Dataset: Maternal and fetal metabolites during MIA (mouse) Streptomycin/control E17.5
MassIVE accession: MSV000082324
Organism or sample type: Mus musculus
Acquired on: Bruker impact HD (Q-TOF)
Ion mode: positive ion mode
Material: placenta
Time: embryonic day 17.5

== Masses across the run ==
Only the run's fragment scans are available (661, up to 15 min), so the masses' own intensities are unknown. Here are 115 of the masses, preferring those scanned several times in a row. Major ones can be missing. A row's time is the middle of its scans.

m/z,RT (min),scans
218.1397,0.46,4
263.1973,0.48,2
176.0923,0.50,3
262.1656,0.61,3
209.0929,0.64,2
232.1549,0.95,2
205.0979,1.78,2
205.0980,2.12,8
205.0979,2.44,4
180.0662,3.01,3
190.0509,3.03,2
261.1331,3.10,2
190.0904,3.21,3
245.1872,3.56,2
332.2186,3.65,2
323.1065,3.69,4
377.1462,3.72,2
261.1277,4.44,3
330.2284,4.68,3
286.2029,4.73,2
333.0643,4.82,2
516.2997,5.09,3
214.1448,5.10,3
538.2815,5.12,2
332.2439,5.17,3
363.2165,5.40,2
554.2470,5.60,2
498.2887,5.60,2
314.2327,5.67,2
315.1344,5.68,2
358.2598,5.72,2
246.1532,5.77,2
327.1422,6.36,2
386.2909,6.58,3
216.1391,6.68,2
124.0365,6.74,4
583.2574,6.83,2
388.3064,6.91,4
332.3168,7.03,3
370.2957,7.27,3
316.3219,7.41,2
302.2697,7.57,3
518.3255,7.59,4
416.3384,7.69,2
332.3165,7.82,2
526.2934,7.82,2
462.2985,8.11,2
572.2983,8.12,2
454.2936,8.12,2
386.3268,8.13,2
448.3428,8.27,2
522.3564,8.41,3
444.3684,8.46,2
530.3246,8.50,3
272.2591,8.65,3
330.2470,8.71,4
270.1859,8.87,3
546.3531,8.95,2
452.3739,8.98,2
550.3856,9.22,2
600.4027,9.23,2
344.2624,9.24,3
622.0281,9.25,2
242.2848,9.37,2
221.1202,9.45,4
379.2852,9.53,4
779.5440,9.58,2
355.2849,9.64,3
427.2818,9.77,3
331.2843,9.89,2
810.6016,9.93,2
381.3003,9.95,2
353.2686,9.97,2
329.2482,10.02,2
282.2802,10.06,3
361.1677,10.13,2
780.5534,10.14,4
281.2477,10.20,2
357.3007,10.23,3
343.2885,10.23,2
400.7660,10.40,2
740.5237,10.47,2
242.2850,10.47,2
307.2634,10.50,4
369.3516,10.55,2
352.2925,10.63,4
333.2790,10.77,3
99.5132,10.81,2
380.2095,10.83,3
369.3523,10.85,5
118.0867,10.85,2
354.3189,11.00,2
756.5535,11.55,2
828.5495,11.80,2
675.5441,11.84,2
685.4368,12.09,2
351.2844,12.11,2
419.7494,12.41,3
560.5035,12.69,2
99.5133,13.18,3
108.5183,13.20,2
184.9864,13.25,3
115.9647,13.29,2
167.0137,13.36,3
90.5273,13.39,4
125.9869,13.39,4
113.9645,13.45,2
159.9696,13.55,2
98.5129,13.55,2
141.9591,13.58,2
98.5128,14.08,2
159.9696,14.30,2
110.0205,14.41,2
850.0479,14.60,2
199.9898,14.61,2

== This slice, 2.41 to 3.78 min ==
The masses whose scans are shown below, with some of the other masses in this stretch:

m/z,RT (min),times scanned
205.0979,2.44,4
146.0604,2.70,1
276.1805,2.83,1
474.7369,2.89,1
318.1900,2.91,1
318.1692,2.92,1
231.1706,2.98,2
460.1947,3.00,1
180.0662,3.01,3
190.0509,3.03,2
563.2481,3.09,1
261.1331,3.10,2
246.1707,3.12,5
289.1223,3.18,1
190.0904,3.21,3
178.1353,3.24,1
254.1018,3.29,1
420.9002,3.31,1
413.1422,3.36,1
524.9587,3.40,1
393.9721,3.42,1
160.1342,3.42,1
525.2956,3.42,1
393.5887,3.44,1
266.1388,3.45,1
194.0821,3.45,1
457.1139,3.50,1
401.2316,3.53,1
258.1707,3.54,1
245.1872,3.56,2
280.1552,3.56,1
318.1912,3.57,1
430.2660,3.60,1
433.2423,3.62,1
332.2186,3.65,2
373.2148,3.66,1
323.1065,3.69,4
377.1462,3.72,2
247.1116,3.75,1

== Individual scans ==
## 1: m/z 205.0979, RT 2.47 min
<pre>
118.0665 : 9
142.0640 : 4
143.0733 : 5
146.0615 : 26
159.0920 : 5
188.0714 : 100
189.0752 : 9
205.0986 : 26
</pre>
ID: [M+H]+, C11H12N2O2, NC(Cc1c[nH]c2ccccc12)C(=O)O, Tryptophan [level 2] The spectrum does not separate it from O=C(O)CNCc1c[nH]c2ccccc12.
Peaks:
  159.0920: C10H11N2+ loss of CH2O2
  188.0714: C11H10NO2+ loss of NH3
  205.0986: C11H13N2O2+ (precursor)

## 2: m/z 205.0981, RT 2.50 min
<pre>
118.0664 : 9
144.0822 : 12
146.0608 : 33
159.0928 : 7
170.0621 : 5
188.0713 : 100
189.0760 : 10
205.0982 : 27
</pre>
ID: Tryptophan, C11H12N2O2, [M+H]+, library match (level 2). SMILES NC(Cc1c[nH]c2ccccc12)C(=O)O Could also be O=C(O)CNCc1c[nH]c2ccccc12.
Peaks:
  118.0664: C8H8N+ loss of C3H5NO2
  146.0608: C9H8NO+ loss of C2H5NO
  159.0928: C10H11N2+ loss of CH2O2
  188.0713: C11H10NO2+ loss of NH3
  205.0982: C11H13N2O2+ (precursor)

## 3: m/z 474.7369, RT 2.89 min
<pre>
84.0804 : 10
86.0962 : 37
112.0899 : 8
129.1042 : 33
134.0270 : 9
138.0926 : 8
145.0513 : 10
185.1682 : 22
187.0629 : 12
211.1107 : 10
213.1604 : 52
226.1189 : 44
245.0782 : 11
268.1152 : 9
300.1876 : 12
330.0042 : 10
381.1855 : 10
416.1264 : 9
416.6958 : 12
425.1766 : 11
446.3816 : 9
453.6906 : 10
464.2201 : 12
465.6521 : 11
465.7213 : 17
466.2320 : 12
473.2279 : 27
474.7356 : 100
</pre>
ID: Fragments with one fitting formula: 145.0513 C7H5N4+, 138.0926 C8H12NO+, 86.0962 C5H12N+, 84.0804 C5H10N+. Often a marker: 86.0962 (leucine or isoleucine immonium), 84.0804 (lysine or pipecolate immonium); isomers are possible.

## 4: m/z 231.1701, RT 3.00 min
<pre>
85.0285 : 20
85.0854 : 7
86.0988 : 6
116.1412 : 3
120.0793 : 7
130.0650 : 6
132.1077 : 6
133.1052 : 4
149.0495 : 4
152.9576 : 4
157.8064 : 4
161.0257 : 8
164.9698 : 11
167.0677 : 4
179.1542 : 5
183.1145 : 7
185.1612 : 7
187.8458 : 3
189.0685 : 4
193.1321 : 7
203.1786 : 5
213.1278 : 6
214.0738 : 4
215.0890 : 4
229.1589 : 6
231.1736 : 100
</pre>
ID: Fragments with one fitting formula: 85.0285 C4H5O2+.

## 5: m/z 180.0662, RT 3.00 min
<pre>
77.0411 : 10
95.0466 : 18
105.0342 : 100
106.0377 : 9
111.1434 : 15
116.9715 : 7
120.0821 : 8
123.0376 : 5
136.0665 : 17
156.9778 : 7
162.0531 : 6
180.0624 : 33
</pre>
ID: The ion is C9H10NO3+.
Peaks:
  105.0342: C7H5O+ loss of C2H5NO2

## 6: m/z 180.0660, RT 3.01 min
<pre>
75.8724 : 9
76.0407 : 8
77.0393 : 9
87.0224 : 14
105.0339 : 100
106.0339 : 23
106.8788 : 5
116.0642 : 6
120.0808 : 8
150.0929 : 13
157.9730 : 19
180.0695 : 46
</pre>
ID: The ion is C9H10NO3+.
Peaks:
  77.0393: C6H5+
  105.0339: C7H5O+ loss of C2H5NO2

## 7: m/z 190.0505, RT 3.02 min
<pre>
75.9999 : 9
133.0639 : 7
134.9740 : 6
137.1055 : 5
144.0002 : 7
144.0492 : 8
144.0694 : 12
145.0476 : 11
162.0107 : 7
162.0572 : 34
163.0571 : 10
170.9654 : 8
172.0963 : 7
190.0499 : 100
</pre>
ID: The ion is C10H8NO3+. A better scan would help confirm this.

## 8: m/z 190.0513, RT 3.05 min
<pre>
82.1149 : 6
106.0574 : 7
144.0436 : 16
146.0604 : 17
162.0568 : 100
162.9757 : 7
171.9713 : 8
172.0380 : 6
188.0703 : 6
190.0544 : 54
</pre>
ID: Mass differences fit CO to 162.0568, CO2 to 146.0604.

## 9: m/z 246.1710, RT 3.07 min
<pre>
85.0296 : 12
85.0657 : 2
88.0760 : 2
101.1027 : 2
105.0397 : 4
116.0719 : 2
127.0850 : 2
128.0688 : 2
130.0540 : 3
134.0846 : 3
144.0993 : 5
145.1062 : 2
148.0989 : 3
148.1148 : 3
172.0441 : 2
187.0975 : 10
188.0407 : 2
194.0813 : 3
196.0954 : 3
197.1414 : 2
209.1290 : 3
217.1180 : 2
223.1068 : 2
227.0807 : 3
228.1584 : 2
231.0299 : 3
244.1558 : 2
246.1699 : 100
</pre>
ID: Tentative composition C12H24NO4+.

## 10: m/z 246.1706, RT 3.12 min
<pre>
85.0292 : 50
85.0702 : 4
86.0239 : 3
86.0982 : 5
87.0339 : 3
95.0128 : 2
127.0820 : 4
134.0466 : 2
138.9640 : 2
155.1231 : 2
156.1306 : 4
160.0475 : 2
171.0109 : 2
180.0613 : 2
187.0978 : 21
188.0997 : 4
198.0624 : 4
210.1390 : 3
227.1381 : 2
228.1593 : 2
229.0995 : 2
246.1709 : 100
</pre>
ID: The ion is C12H24NO4+.
Peaks:
  85.0292: C4H5O2+
  86.0239: C3H4NO2+
  95.0128: C5H3O2+
  187.0978: C9H15O4+ loss of C3H9N
  228.1593: C12H22NO3+ loss of H2O
  246.1709: C12H24NO4+ (precursor)

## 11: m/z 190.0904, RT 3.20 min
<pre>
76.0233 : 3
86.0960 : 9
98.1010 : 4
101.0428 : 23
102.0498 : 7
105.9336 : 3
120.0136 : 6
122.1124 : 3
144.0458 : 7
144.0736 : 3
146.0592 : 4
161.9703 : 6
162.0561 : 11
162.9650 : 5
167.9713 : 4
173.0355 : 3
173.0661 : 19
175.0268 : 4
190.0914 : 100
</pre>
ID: C8H16NO2S+; most likely C8H15NO2S as [M+H]+. No structure assigned.

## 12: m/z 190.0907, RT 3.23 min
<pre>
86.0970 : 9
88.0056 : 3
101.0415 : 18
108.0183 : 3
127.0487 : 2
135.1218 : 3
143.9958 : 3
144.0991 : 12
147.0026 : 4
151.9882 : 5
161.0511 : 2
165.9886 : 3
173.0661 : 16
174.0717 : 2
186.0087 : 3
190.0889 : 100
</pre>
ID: The ion is C8H16NO2S+. A better scan would help confirm this.

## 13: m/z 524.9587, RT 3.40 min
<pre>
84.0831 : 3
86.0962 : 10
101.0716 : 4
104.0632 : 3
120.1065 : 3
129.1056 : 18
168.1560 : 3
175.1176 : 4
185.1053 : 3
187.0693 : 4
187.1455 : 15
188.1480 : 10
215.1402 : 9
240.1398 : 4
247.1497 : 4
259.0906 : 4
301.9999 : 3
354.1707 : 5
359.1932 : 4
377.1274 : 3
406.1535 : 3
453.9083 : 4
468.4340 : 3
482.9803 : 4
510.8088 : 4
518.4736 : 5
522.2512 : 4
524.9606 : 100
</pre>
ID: Fragments with one fitting formula: 101.0716 C4H9N2O+, 86.0962 C5H12N+. Often a marker: 86.0962 (leucine or isoleucine immonium); isomers are possible.

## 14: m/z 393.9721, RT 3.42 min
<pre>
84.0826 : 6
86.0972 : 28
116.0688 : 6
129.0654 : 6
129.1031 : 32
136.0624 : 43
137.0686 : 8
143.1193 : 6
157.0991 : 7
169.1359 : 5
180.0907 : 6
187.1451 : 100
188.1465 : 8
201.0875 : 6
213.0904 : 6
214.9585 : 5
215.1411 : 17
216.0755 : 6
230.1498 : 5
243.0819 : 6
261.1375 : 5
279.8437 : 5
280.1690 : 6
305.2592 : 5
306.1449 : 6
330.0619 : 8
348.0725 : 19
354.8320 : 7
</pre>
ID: Fragments with one fitting formula: 129.1031 C6H13N2O+, 129.0654 C5H9N2O2+, 86.0972 C5H12N+. Often a marker: 86.0972 (leucine or isoleucine immonium); isomers are possible.

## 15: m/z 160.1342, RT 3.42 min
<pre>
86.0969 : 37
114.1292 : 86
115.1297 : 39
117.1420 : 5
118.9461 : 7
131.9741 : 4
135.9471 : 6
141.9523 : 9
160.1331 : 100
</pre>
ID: The ion is C8H18NO2+. A better scan would help confirm this.

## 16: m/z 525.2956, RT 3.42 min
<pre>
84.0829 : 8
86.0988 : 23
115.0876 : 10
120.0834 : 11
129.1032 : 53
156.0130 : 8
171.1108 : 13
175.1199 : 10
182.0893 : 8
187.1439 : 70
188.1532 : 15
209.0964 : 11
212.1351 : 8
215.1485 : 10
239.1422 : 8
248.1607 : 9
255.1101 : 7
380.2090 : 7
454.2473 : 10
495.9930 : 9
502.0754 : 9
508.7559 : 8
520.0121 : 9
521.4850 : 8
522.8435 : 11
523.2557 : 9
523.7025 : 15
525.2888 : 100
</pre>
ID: Fragments with one fitting formula: 129.1032 C6H13N2O+, 115.0876 C5H11N2O+.

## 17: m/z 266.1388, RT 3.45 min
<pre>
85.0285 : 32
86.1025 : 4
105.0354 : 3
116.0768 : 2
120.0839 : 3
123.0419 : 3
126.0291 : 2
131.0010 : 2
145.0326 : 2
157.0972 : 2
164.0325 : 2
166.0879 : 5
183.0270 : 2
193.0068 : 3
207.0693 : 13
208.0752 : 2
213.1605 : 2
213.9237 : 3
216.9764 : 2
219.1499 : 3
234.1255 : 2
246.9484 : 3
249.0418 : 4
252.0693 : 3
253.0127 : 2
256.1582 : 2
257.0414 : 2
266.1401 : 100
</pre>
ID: The ion is C14H20NO4+.
Peaks:
  85.0285: C4H5O2+
  266.1401: C14H20NO4+ (precursor)

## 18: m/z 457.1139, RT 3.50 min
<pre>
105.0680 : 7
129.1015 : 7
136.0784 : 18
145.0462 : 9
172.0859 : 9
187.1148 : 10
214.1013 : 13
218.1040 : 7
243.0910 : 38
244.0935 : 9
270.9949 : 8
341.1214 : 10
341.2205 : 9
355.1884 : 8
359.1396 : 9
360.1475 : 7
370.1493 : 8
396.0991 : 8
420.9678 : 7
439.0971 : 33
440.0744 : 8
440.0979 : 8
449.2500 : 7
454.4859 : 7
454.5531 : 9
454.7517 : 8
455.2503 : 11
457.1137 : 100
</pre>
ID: [M+H]+ of C17H21N4O9P; best candidate, uncertain: flavin mononucleotide, Cc1cc2nc3c(O)nc(=O)nc-3n(CC(O)C(O)C(O)COP(=O)(O)O)c2cc1C.

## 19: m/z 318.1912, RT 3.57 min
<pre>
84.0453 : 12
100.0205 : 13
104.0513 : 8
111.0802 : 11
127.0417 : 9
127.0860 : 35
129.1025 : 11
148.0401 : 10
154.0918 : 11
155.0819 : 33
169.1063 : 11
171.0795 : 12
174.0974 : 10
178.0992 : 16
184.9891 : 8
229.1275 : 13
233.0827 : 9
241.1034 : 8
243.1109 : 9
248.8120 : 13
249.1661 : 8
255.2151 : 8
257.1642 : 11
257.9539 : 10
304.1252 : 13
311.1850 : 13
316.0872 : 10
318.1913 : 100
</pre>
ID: Fragments with one fitting formula: 155.0819 C7H11N2O2+, 84.0453 C4H6NO+. Often a marker: 84.0453 (glutamate or glutamine fragment); isomers are possible.

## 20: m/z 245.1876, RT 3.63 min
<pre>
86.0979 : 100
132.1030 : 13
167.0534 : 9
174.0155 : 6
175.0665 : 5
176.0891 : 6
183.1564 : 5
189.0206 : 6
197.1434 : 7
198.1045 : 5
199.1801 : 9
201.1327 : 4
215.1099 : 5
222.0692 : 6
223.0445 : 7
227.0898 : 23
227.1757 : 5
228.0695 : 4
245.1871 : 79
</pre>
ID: Tentative composition C12H25N2O3+. A better scan would help confirm this.

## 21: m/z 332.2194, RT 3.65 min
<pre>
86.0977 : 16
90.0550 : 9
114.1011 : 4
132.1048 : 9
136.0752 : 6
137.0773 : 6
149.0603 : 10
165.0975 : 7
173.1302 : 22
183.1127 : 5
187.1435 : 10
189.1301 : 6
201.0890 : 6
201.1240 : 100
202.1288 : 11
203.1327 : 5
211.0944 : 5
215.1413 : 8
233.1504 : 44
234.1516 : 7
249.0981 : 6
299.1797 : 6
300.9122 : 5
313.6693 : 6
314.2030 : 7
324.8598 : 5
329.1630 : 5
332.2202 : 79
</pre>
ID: Tentative composition C15H30N3O5+.
Peaks:
  90.0550: C3H8NO2+
  136.0752: C8H10NO+
  149.0603: C9H9O2+
  183.1127: C9H15N2O2+
  201.1240: C9H17N2O3+
  233.1504: C10H21N2O4+ loss of C5H9NO
  332.2202: C15H30N3O5+ (precursor)
Chance of each structure for C15H29N3O5 [M+H]+:
  Ser-Ile-Ile, CCC(C)C(NC(=O)C(NC(=O)C(N)CO)C(C)CC)C(=O)O, p=13%
  Ser-Leu-Leu, CC(C)CC(NC(=O)C(CC(C)C)NC(=O)C(N)CO)C(=O)O, p=9%
  Ser-Ile-Leu, CCC(C)C(NC(=O)C(N)CO)C(=O)NC(CC(C)C)C(=O)O, p=8%
  Ser-Leu-Ile, CCC(C)C(NC(=O)C(CC(C)C)NC(=O)C(N)CO)C(=O)O, p=3%
  not listed, p=67%

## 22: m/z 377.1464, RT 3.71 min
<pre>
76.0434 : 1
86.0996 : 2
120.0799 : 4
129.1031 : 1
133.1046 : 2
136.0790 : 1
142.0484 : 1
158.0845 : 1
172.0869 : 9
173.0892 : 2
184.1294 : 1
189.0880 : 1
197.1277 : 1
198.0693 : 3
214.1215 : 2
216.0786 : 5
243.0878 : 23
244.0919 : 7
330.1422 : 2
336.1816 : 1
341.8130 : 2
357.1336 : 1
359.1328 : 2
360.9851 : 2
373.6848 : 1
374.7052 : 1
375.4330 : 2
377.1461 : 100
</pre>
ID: [M+H]+ of C17H20N4O6; best candidate, uncertain: Riboflavin, Cc1cc2nc3c(=O)[nH]c(=O)nc-3n(CC(O)C(O)C(O)CO)c2cc1C. A better scan would help confirm this.
Peaks:
  129.1031: C6H13N2O+
  172.0869: C10H10N3+
  189.0880: C7H13N2O4+
  216.0786: C13H12O3+•
  377.1461: C17H21N4O6+ (precursor)
Chance of each structure for C17H20N4O6 [M+H]+:
  Riboflavin, Cc1cc2nc3c(=O)[nH]c(=O)nc-3n(CC(O)C(O)C(O)CO)c2cc1C, p=52%
  Cc1cc2nc(-c3nnco3)c(=O)n(CC(O)C(O)C(O)CO)c2cc1C, p=8%
  Cc1cc2nc3[nH]c(=O)n(CC(O)C(O)C(O)CO)c(=O)c3nc2cc1C, p=6%
  Cc1cccc2c1nc1c(=O)n(C)c(=O)nc-1n2CC(O)C(O)C(O)CO, p=5%
  not listed, p=29%

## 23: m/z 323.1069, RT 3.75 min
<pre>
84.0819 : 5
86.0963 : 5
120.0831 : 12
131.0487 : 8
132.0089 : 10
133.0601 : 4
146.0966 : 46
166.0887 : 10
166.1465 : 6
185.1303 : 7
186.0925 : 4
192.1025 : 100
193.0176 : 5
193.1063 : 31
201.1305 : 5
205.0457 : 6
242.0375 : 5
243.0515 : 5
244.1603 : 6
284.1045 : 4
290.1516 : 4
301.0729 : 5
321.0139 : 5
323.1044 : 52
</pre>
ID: Fragments with one fitting formula: 146.0966 C10H12N+, 86.0963 C5H12N+.

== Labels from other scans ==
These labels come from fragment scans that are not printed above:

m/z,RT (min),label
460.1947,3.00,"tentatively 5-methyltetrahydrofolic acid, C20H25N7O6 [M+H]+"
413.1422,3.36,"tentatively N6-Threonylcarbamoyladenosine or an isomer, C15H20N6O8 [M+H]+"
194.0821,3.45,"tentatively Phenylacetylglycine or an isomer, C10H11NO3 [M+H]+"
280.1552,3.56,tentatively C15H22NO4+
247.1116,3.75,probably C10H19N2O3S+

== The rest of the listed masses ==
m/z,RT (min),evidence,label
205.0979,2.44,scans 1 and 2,"putatively Tryptophan or an isomer, C11H12N2O2 [M+H]+"
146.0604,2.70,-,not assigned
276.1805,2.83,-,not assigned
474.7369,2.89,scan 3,not assigned
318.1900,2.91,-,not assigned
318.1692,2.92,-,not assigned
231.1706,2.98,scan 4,not assigned
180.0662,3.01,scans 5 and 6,C9H10NO3+
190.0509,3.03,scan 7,probably C10H8NO3+
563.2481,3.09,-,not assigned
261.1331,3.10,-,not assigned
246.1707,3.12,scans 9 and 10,tentatively C12H24NO4+
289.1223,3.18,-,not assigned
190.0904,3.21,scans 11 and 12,probably C8H15NO2S [M+H]+
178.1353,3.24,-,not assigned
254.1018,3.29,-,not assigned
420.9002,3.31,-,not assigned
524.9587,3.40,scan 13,not assigned
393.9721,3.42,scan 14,not assigned
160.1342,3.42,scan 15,probably C8H18NO2+
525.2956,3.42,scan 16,not assigned
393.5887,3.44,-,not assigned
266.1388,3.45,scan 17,C14H20NO4+
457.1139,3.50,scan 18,"tentatively flavin mononucleotide, C17H21N4O9P [M+H]+"
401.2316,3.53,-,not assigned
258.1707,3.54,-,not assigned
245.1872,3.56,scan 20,tentatively C12H25N2O3+
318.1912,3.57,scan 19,not assigned
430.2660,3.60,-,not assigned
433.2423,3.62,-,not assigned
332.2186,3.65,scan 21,tentatively C15H30N3O5+
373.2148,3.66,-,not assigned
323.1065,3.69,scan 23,not assigned
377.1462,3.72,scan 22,"tentatively Riboflavin, C17H20N4O6 [M+H]+"